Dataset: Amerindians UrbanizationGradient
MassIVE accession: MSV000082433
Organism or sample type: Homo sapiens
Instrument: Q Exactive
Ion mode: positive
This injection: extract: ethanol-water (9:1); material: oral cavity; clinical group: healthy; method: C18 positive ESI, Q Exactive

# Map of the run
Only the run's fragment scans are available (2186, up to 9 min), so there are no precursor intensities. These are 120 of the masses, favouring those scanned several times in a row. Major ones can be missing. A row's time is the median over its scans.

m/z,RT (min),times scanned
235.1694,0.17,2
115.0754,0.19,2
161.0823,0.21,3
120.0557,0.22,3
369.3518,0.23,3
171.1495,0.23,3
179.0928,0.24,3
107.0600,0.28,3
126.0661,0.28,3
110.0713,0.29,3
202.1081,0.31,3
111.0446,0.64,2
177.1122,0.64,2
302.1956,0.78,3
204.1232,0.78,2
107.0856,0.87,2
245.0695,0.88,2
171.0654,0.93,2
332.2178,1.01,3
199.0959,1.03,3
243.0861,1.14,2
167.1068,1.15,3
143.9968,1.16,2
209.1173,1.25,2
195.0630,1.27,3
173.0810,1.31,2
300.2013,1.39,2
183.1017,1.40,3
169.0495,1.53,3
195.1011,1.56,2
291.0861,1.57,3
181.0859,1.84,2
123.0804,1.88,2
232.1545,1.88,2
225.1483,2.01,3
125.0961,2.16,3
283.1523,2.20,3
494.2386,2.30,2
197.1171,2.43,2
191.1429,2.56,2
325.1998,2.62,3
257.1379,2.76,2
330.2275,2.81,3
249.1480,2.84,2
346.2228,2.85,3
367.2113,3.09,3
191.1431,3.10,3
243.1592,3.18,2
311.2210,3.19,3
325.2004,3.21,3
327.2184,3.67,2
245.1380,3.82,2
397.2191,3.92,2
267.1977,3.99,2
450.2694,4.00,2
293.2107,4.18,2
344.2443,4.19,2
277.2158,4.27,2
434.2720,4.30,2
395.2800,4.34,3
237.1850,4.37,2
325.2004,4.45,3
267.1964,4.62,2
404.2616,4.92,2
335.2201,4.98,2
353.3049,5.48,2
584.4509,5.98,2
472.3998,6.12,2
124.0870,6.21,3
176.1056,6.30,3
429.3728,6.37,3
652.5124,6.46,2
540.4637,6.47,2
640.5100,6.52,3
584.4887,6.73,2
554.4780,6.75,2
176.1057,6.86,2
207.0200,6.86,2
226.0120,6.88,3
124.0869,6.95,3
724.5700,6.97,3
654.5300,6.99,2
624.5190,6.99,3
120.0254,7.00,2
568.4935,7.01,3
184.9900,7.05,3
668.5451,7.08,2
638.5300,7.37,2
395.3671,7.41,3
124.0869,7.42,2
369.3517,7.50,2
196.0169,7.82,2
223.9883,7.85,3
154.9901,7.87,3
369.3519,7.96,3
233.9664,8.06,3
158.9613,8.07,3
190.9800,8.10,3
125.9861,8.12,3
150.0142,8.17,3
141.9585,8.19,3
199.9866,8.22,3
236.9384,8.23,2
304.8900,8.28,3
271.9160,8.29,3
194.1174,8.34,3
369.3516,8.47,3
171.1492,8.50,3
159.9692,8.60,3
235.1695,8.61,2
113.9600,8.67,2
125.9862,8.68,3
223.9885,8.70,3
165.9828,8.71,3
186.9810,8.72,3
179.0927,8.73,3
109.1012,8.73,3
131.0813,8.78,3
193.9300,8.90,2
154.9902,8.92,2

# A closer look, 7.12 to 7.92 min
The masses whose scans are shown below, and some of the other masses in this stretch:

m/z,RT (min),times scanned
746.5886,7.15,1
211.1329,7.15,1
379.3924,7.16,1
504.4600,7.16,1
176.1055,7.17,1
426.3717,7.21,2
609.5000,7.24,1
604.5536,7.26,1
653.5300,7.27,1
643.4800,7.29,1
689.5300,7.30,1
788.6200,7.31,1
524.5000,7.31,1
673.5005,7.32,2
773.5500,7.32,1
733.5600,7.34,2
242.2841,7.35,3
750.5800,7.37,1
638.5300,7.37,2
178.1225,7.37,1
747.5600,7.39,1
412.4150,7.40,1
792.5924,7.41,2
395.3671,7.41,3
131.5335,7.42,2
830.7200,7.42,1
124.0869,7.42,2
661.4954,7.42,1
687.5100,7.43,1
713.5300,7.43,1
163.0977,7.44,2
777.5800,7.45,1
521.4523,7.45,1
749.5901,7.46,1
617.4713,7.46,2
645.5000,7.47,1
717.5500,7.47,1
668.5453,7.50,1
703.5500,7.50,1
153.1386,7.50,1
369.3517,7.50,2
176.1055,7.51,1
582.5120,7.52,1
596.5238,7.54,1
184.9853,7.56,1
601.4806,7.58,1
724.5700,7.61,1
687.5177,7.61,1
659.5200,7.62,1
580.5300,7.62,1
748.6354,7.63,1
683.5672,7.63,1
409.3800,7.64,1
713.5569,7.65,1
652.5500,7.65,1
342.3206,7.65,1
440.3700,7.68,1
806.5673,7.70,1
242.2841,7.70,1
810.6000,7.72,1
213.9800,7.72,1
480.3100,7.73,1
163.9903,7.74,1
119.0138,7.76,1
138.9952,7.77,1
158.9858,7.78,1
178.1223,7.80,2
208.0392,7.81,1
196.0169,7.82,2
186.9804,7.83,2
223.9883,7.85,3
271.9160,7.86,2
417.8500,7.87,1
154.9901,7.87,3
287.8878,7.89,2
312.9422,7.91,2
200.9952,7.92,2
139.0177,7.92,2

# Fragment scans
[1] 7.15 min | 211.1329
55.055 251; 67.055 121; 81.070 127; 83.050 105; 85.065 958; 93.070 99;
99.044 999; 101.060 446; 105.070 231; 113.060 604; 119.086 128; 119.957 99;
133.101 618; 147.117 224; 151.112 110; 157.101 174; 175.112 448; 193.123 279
Composition C12H19O3+; not identified further. Estimated probability 1.00.
Annotated peaks: m/z 193.123 C12H17O2+ (H2O lost); m/z 175.112 C12H15O+ (2 H2O lost); m/z 157.101 C12H13+ (3 H2O lost); m/z 151.112 C10H15O+ (C2H4O2 lost); m/z 147.117 C11H15+ (CH2O2 + H2O lost); m/z 119.086 C9H11+ (C3H8O3 lost); m/z 113.060 C6H9O2+ (C6H10O lost); m/z 105.070 C8H9+; m/z 101.060 C5H9O2+; m/z 99.044 C5H7O2+; m/z 93.070 C7H9+; m/z 85.065 C5H9O+; m/z 83.050 C5H7O+; m/z 81.070 C6H9+; m/z 67.055 C5H7+; m/z 55.055 C4H7+

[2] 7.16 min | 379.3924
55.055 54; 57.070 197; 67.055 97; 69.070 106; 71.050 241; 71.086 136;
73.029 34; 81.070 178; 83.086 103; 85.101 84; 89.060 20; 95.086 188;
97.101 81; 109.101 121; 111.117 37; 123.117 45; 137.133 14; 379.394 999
Composition C26H51O+; not identified further. Estimated probability 0.95.
Chance of each structure for C26H50O [M+H]+: 42% hexacos-3-en-2-one, CCCCCCCCCCCCCCCCCCCCCCC=CC(C)=O; 58% none of these
Annotated peaks: m/z 379.394 C26H51O+ (precursor); m/z 137.133 C10H17+; m/z 123.117 C9H15+; m/z 111.117 C8H15+; m/z 109.101 C8H13+; m/z 97.101 C7H13+; m/z 95.086 C7H11+; m/z 85.101 C6H13+; m/z 83.086 C6H11+; m/z 81.070 C6H9+; m/z 71.086 C5H11+; m/z 71.050 C4H7O+; m/z 69.070 C5H9+; m/z 67.055 C5H7+; m/z 57.070 C4H9+; m/z 55.055 C4H7+

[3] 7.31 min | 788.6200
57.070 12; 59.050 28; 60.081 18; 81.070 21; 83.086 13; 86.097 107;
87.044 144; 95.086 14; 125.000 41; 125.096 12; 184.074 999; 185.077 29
Fragments are those of a phosphatidylcholine. Mass fits PC 36:1, C44H86NO8P, as [M+H]+.
Annotated peaks: m/z 184.074 C5H15NO4P+; m/z 125.000 C2H6O4P+; m/z 87.044 C4H7O2+; m/z 86.097 C5H12N+

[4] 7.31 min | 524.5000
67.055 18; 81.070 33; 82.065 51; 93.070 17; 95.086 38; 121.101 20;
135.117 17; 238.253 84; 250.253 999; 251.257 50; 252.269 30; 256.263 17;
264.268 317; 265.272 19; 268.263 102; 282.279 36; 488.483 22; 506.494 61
Ion C33H66NO3+, likely [M+H]+ of C33H65NO3; structure open. Estimated probability 0.97. Class: Sphingolipids.
Annotated peaks: m/z 506.494 C33H64NO2+ (H2O lost); m/z 268.263 C17H34NO+; m/z 264.268 C18H34N+; m/z 250.253 C17H32N+; m/z 238.253 C16H32N+; m/z 82.065 C5H8N+

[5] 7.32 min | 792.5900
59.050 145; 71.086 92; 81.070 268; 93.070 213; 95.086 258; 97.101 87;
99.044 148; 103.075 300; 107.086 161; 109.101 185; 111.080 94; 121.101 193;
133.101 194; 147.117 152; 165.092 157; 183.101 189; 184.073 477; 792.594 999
ether phosphatidylcholine; PC O-38:6; C46H82NO7P; [M+H]+.
Annotated peaks: m/z 792.594 C46H83NO7P+ (precursor); m/z 184.073 C5H15NO4P+; m/z 183.101 C10H15O3+; m/z 165.092 C10H13O2+; m/z 147.117 C11H15+; m/z 111.080 C7H11O+; m/z 109.101 C8H13+; m/z 107.086 C8H11+; m/z 103.075 C5H11O2+; m/z 99.044 C5H7O2+; m/z 97.101 C7H13+; m/z 95.086 C7H11+; m/z 93.070 C7H9+; m/z 81.070 C6H9+; m/z 71.086 C5H11+; m/z 59.050 C3H7O+

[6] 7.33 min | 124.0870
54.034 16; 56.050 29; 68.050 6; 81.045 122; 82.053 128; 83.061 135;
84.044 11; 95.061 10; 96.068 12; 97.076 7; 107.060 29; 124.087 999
Composition C6H10N3+; not identified further. Estimated probability 1.00.
Annotated peaks: m/z 124.087 C6H10N3+ (precursor); m/z 107.060 C6H7N2+ (NH3 lost); m/z 97.076 C5H9N2+ (HCN lost); m/z 95.061 C5H7N2+ (CH3N lost); m/z 83.061 C4H7N2+ (C2H3N lost); m/z 81.045 C4H5N2+ (C2H5N lost); m/z 68.050 C4H6N+ (C2H4N2 lost); m/z 56.050 C3H6N+ (C3H4N2 lost); m/z 54.034 C3H4N+ (C3H6N2 lost)

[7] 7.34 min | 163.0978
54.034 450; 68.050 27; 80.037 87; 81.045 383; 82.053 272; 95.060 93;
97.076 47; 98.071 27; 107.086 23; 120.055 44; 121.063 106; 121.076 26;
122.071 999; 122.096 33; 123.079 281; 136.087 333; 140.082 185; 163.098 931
Composition C8H11N4+; not identified further. Estimated probability 1.00.
Annotated peaks: m/z 163.098 C8H11N4+ (precursor); m/z 136.087 C7H10N3+ (HCN lost); m/z 122.071 C6H8N3+ (C2H3N lost); m/z 121.063 C6H7N3+•; m/z 120.055 C6H6N3+ (C2H5N lost); m/z 97.076 C5H9N2+ (C3H2N2 lost); m/z 95.060 C5H7N2+ (C3H4N2 lost); m/z 81.045 C4H5N2+ (C4H6N2 lost); m/z 54.034 C3H4N+

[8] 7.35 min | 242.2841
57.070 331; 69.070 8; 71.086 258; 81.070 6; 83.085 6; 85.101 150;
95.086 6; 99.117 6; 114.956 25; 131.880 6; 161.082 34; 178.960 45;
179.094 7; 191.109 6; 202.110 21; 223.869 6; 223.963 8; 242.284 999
Composition C16H36N+; not identified further. Estimated probability 1.00. Class: Organonitrogen compounds.
Annotated peaks: m/z 242.284 C16H36N+ (precursor); m/z 85.101 C6H13+; m/z 71.086 C5H11+; m/z 57.070 C4H9+

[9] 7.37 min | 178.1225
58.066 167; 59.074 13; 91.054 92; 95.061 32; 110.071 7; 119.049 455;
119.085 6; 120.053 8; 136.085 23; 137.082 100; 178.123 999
Composition C11H16NO+; not identified further. Estimated probability 1.00.
Chance of each structure for C11H16NO [M]+: 18% (3-formylphenyl)methyl-trimethylazanium, C[N+](C)(C)Cc1cccc(C=O)c1; 18% (2-formylphenyl)methyl-trimethylazanium, C[N+](C)(C)Cc1ccccc1C=O; 16% trimethyl(phenacyl)azanium, C[N+](C)(C)CC(=O)c1ccccc1; 4% (4-formylphenyl)methyl-trimethylazanium, C[N+](C)(C)Cc1ccc(C=O)cc1; 44% none of these
Annotated peaks: m/z 178.123 C11H16NO+ (precursor); m/z 119.049 C8H7O+ (C3H9N lost); m/z 91.054 C7H7+ (C4H9NO lost); m/z 58.066 C3H8N+

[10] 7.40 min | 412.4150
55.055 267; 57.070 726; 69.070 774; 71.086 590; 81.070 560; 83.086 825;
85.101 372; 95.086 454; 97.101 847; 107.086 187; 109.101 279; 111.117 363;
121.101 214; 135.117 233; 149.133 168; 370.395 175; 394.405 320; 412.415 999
Ion formula probably C26H54NO2+. Estimated probability 0.81.
Annotated peaks: m/z 412.415 C26H54NO2+ (precursor); m/z 394.405 C26H52NO+ (H2O lost); m/z 149.133 C11H17+; m/z 135.117 C10H15+; m/z 111.117 C8H15+; m/z 109.101 C8H13+; m/z 107.086 C8H11+; m/z 97.101 C7H13+; m/z 95.086 C7H11+; m/z 85.101 C6H13+; m/z 83.086 C6H11+; m/z 81.070 C6H9+; m/z 71.086 C5H11+; m/z 69.070 C5H9+; m/z 57.070 C4H9+; m/z 55.055 C4H7+

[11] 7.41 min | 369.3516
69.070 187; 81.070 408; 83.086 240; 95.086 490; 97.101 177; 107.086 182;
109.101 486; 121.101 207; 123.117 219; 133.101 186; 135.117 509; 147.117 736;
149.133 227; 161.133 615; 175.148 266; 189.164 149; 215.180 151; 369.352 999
Composition C27H45+; not identified further. Estimated probability 1.00. Class: Steroids and steroid derivatives.
Annotated peaks: m/z 369.352 C27H45+ (precursor); m/z 215.180 C16H23+; m/z 189.164 C14H21+; m/z 175.148 C13H19+; m/z 161.133 C12H17+; m/z 149.133 C11H17+; m/z 147.117 C11H15+; m/z 135.117 C10H15+; m/z 123.117 C9H15+; m/z 109.101 C8H13+; m/z 107.086 C8H11+; m/z 97.101 C7H13+; m/z 95.086 C7H11+; m/z 83.086 C6H11+; m/z 81.070 C6H9+; m/z 69.070 C5H9+

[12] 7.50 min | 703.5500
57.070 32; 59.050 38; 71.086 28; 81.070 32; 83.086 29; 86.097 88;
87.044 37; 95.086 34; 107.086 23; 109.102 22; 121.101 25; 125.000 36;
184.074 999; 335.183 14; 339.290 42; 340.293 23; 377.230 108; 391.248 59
Ion formula probably C39H77NO7P+. The selected precursor is its M+1 isotope peak. Estimated probability 0.60.

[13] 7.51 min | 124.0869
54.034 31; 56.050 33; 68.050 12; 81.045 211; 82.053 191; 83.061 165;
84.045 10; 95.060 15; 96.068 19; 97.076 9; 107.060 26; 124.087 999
Composition C6H10N3+; not identified further. Estimated probability 1.00.
Annotated peaks: m/z 124.087 C6H10N3+ (precursor); m/z 107.060 C6H7N2+ (NH3 lost); m/z 97.076 C5H9N2+ (HCN lost); m/z 95.060 C5H7N2+ (CH3N lost); m/z 83.061 C4H7N2+ (C2H3N lost); m/z 81.045 C4H5N2+ (C2H5N lost); m/z 68.050 C4H6N+ (C2H4N2 lost); m/z 56.050 C3H6N+ (C3H4N2 lost); m/z 54.034 C3H4N+ (C3H6N2 lost)

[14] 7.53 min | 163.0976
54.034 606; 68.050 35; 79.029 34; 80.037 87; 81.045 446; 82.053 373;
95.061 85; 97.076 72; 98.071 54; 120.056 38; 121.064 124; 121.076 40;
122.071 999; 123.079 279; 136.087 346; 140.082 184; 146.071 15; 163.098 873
Composition C8H11N4+; not identified further. Estimated probability 1.00.
Annotated peaks: m/z 163.098 C8H11N4+ (precursor); m/z 136.087 C7H10N3+ (HCN lost); m/z 122.071 C6H8N3+ (C2H3N lost); m/z 121.076 C7H9N2+ (CH2N2 lost); m/z 121.064 C6H7N3+•; m/z 98.071 C4H8N3+ (C4H3N lost); m/z 97.076 C5H9N2+ (C3H2N2 lost); m/z 95.061 C5H7N2+ (C3H4N2 lost); m/z 81.045 C4H5N2+ (C4H6N2 lost); m/z 54.034 C3H4N+

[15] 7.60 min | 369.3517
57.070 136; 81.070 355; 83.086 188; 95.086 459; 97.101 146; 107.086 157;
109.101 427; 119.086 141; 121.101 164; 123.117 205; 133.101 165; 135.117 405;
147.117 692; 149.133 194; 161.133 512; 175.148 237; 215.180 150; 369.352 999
Composition C27H45+; not identified further. Estimated probability 1.00. Class: Steroids and steroid derivatives.
Annotated peaks: m/z 369.352 C27H45+ (precursor); m/z 215.180 C16H23+; m/z 175.148 C13H19+; m/z 161.133 C12H17+; m/z 149.133 C11H17+; m/z 147.117 C11H15+; m/z 135.117 C10H15+; m/z 123.117 C9H15+; m/z 119.086 C9H11+; m/z 109.101 C8H13+; m/z 107.086 C8H11+; m/z 97.101 C7H13+; m/z 95.086 C7H11+; m/z 83.086 C6H11+; m/z 81.070 C6H9+; m/z 57.070 C4H9+

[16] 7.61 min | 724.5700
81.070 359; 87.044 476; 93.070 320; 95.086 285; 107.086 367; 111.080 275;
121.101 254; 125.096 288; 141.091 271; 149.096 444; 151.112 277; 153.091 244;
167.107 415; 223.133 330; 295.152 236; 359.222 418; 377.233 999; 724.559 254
Ranked ion formulas (unconfirmed): C42H78NO8+ 0.53; C40H79NNaO8+ 0.10. If right, neutral C42H77NO8, [M+H]+. If C42H78NO8+: assigned product ions: 377.233 C22H33O5+, 359.222 C22H31O4+, 223.133 C13H19O3+, 167.107 C10H15O2+, 153.091 C9H13O2+, 151.112 C10H15O+, 149.096 C10H13O+, 141.091 C8H13O2+, 111.080 C7H11O+, 107.086 C8H11+, 95.086 C7H11+, 93.070 C7H9+, 87.044 C4H7O2+, 81.070 C6H9+. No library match.

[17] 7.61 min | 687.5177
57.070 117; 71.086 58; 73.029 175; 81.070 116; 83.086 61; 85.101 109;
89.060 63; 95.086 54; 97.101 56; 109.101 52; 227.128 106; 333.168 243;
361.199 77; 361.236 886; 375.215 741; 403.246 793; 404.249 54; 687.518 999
Ranked ion formulas (unconfirmed): C42H71O7+ 0.67; C40H72NaO7+ 0.21. If right, neutral C42H70O7, [M+H]+. If C42H71O7+: assigned product ions: 403.246 C24H35O5+, 375.215 C22H31O5+, 361.236 C22H33O4+, 333.168 C19H25O5+, 227.128 C12H19O4+, 109.101 C8H13+, 97.101 C7H13+, 95.086 C7H11+, 85.101 C6H13+, 83.086 C6H11+, 81.070 C6H9+, 73.029 C3H5O2+, 71.086 C5H11+, 57.070 C4H9+. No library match.

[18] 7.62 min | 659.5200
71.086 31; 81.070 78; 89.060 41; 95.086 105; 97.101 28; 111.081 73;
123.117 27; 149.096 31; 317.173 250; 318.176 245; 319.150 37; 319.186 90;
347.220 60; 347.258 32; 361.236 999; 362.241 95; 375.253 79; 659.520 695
Low-mass fragments fit 111.081 C7H11O+, 95.086 C7H11+, 81.070 C6H9+. Formula: undetermined. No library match.

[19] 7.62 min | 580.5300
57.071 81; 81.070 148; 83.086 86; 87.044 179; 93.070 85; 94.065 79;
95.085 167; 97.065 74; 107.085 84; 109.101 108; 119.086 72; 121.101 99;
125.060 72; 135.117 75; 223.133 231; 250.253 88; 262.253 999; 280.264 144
Ion C36H70NO4+, likely [M+H]+ of C36H69NO4; structure open. Estimated probability 0.96. Class: Fatty Acyls.
Annotated peaks: m/z 280.264 C18H34NO+; m/z 262.253 C18H32N+; m/z 250.253 C17H32N+; m/z 223.133 C13H19O3+; m/z 135.117 C10H15+; m/z 125.060 C7H9O2+; m/z 119.086 C9H11+; m/z 109.101 C8H13+; m/z 107.085 C8H11+; m/z 97.065 C6H9O+; m/z 95.085 C7H11+; m/z 94.065 C6H8N+; m/z 93.070 C7H9+; m/z 87.044 C4H7O2+; m/z 83.086 C6H11+; m/z 81.070 C6H9+; m/z 57.071 C4H9+

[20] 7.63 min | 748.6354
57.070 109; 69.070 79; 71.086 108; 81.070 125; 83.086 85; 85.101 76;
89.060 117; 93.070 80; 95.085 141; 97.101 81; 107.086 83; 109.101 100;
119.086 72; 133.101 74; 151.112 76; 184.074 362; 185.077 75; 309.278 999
Ion formula probably C41H87N3O6P+. Another ion of the same compound would help confirm this. Estimated probability 0.51.
Annotated peaks: m/z 309.278 C20H37O2+; m/z 184.074 C5H15NO4P+; m/z 151.112 C10H15O+; m/z 119.086 C9H11+; m/z 109.101 C8H13+; m/z 107.086 C8H11+; m/z 97.101 C7H13+; m/z 95.085 C7H11+; m/z 93.070 C7H9+; m/z 85.101 C6H13+; m/z 83.086 C6H11+; m/z 81.070 C6H9+; m/z 71.086 C5H11+; m/z 69.070 C5H9+; m/z 57.070 C4H9+

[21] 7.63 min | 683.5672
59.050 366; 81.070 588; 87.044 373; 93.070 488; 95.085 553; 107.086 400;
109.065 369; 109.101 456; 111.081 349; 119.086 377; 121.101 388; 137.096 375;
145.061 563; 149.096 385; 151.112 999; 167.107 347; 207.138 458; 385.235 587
Low-mass fragments fit 151.112 C10H15O+, 149.096 C10H13O+, 145.061 C5H9N2O3+, 119.086 C9H11+, 111.081 C7H11O+, 109.101 C8H13+, 107.086 C8H11+, 95.085 C7H11+, 93.070 C7H9+, 87.044 C4H7O2+, 81.070 C6H9+, 59.050 C3H7O+. Formula: undetermined. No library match.

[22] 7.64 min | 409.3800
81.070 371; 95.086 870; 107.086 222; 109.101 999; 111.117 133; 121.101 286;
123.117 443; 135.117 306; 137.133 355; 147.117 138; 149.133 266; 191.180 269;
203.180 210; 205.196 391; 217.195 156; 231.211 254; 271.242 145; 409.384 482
Ion formula probably C30H49+. This scan alone may not settle the call. Estimated probability 0.90.
Annotated peaks: m/z 409.384 C30H49+ (precursor); m/z 271.242 C20H31+; m/z 231.211 C17H27+; m/z 217.195 C16H25+; m/z 205.196 C15H25+; m/z 203.180 C15H23+; m/z 191.180 C14H23+; m/z 149.133 C11H17+; m/z 147.117 C11H15+; m/z 137.133 C10H17+; m/z 135.117 C10H15+; m/z 123.117 C9H15+; m/z 111.117 C8H15+; m/z 109.101 C8H13+; m/z 107.086 C8H11+; m/z 95.086 C7H11+; m/z 81.070 C6H9+

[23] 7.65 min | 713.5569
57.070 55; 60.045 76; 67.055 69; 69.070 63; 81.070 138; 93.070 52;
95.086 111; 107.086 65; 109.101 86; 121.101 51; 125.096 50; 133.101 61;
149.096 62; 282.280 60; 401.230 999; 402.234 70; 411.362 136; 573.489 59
Low-mass fragments fit 109.101 C8H13+, 107.086 C8H11+, 95.086 C7H11+, 93.070 C7H9+, 81.070 C6H9+, 69.070 C5H9+, 67.055 C5H7+, 60.045 C2H6NO+, 57.070 C4H9+. Formula: undetermined. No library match.

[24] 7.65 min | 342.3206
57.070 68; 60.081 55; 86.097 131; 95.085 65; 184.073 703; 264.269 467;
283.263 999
Low-mass fragments fit 95.085 C7H11+, 86.097 C5H12N+, 60.081 C3H10N+, 57.070 C4H9+. Formula: undetermined. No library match.

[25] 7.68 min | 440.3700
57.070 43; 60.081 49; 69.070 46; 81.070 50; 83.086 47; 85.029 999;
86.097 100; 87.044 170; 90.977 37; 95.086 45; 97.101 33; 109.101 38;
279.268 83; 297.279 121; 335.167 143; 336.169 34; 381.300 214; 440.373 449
Composition C26H50NO4+; not identified further. Estimated probability 0.96. Class: Fatty Acyls.
Annotated peaks: m/z 440.373 C26H50NO4+ (precursor); m/z 381.300 C23H41O4+ (C3H9N lost); m/z 297.279 C19H37O2+; m/z 279.268 C19H35O+; m/z 95.086 C7H11+; m/z 87.044 C4H7O2+; m/z 86.097 C5H12N+; m/z 85.029 C4H5O2+; m/z 83.086 C6H11+; m/z 81.070 C6H9+; m/z 69.070 C5H9+; m/z 60.081 C3H10N+; m/z 57.070 C4H9+

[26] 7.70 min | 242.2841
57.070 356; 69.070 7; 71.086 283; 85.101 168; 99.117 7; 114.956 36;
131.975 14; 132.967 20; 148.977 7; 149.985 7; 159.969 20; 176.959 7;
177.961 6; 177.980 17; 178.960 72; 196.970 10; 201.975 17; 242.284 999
Composition C16H36N+; not identified further. Estimated probability 1.00. Class: Organonitrogen compounds.
Annotated peaks: m/z 242.284 C16H36N+ (precursor); m/z 85.101 C6H13+; m/z 71.086 C5H11+; m/z 57.070 C4H9+

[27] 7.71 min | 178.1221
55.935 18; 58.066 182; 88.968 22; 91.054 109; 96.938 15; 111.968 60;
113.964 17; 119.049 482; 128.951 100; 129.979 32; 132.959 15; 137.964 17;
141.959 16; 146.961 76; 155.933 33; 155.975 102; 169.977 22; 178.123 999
Composition C11H16NO+; not identified further. Estimated probability 1.00.
Chance of each structure for C11H16NO [M]+: 28% (2-formylphenyl)methyl-trimethylazanium, C[N+](C)(C)Cc1ccccc1C=O; 17% trimethyl(phenacyl)azanium, C[N+](C)(C)CC(=O)c1ccccc1; 11% (3-formylphenyl)methyl-trimethylazanium, C[N+](C)(C)Cc1cccc(C=O)c1; 7% (4-formylphenyl)methyl-trimethylazanium, C[N+](C)(C)Cc1ccc(C=O)cc1; 37% none of these
Annotated peaks: m/z 178.123 C11H16NO+ (precursor); m/z 119.049 C8H7O+ (C3H9N lost); m/z 91.054 C7H7+ (C4H9NO lost); m/z 58.066 C3H8N+

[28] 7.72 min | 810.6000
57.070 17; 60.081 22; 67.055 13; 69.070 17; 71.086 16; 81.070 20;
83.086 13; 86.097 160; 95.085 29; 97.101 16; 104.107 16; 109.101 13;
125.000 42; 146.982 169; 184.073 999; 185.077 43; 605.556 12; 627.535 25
Ion C46H85NO8P+, likely [M+H]+ of C46H84NO8P; structure open. Estimated probability 0.92. Class: Glycerophospholipids.
Annotated peaks: m/z 184.073 C5H15NO4P+; m/z 125.000 C2H6O4P+; m/z 86.097 C5H12N+

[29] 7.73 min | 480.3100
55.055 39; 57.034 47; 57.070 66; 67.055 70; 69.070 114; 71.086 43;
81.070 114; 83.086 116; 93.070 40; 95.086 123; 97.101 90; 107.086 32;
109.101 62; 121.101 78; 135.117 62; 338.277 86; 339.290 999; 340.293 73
Lipid: LPE 18:1 (C23H46NO7P, [M+H]+).
Annotated peaks: m/z 339.290 C21H39O3+; m/z 135.117 C10H15+; m/z 109.101 C8H13+; m/z 97.101 C7H13+; m/z 95.086 C7H11+; m/z 83.086 C6H11+; m/z 81.070 C6H9+; m/z 71.086 C5H11+; m/z 69.070 C5H9+; m/z 67.055 C5H7+; m/z 57.070 C4H9+; m/z 57.034 C3H5O+

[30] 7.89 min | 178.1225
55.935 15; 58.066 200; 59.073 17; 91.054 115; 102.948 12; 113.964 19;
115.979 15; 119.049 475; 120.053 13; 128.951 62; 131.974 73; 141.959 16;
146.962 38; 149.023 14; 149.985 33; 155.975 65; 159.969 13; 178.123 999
Composition C11H16NO+; not identified further. Estimated probability 0.99.
Annotated peaks: m/z 178.123 C11H16NO+ (precursor); m/z 119.049 C8H7O+ (C3H9N lost); m/z 91.054 C7H7+ (C4H9NO lost); m/z 58.066 C3H8N+

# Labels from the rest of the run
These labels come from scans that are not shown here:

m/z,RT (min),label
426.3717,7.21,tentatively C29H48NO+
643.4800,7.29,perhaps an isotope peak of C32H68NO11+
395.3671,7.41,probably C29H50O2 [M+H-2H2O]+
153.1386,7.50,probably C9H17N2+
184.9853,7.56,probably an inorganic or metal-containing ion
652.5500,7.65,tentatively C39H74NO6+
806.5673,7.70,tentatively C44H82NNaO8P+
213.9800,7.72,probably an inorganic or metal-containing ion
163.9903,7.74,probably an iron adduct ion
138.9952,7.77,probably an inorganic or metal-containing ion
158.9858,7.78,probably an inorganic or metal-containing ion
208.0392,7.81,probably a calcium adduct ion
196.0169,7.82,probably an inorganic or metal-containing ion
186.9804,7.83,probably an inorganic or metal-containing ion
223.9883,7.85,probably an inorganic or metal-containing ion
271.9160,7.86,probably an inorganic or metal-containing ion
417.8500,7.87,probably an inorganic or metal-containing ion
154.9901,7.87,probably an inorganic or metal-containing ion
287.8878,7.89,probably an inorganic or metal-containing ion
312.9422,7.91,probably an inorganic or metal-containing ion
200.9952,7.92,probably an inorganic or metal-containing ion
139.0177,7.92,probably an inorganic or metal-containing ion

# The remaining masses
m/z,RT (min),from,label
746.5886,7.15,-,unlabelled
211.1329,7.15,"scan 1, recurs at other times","C12H19O3+ (perhaps background, or a peak's tail)"
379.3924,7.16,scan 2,C26H51O+
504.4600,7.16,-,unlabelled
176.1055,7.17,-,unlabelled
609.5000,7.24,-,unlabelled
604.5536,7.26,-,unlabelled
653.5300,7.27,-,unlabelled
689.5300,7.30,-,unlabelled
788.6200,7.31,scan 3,"PC 36:1, C44H86NO8P [M+H]+"
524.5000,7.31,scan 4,probably C33H65NO3 [M+H]+
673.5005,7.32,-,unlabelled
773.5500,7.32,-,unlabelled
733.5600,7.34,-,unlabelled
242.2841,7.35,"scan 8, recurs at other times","C16H36N+ (perhaps background, or a peak's tail)"
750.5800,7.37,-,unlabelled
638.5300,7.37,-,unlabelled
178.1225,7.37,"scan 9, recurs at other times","C11H16NO+ (perhaps background, or a peak's tail)"
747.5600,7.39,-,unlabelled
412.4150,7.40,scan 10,tentatively C26H54NO2+
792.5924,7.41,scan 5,"PC O-38:6, C46H82NO7P [M+H]+"
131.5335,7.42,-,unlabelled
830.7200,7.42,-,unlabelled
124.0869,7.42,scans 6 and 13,C6H10N3+
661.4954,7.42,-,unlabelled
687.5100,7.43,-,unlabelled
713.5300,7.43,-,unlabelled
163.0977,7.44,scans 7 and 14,C8H11N4+
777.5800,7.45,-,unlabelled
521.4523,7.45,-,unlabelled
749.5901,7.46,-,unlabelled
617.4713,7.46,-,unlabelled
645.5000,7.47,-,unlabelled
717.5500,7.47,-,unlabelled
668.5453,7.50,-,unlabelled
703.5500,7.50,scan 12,perhaps an isotope peak of C39H77NO7P+
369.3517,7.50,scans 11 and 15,C27H45+
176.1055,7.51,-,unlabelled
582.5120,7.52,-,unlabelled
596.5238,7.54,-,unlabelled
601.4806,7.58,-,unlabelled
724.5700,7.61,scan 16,unlabelled
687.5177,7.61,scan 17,unlabelled
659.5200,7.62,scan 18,unlabelled
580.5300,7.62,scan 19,probably C36H69NO4 [M+H]+
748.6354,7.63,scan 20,tentatively C41H87N3O6P+
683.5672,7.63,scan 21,unlabelled
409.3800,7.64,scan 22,tentatively C30H49+
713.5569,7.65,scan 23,unlabelled
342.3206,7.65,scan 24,unlabelled
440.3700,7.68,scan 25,C26H50NO4+
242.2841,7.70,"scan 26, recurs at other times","C16H36N+ (perhaps background, or a peak's tail)"
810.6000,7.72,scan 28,probably C46H84NO8P [M+H]+
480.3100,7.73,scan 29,"LPE 18:1, C23H46NO7P [M+H]+"
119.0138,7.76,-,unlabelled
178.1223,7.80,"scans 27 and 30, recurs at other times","C11H16NO+ (perhaps background, or a peak's tail)"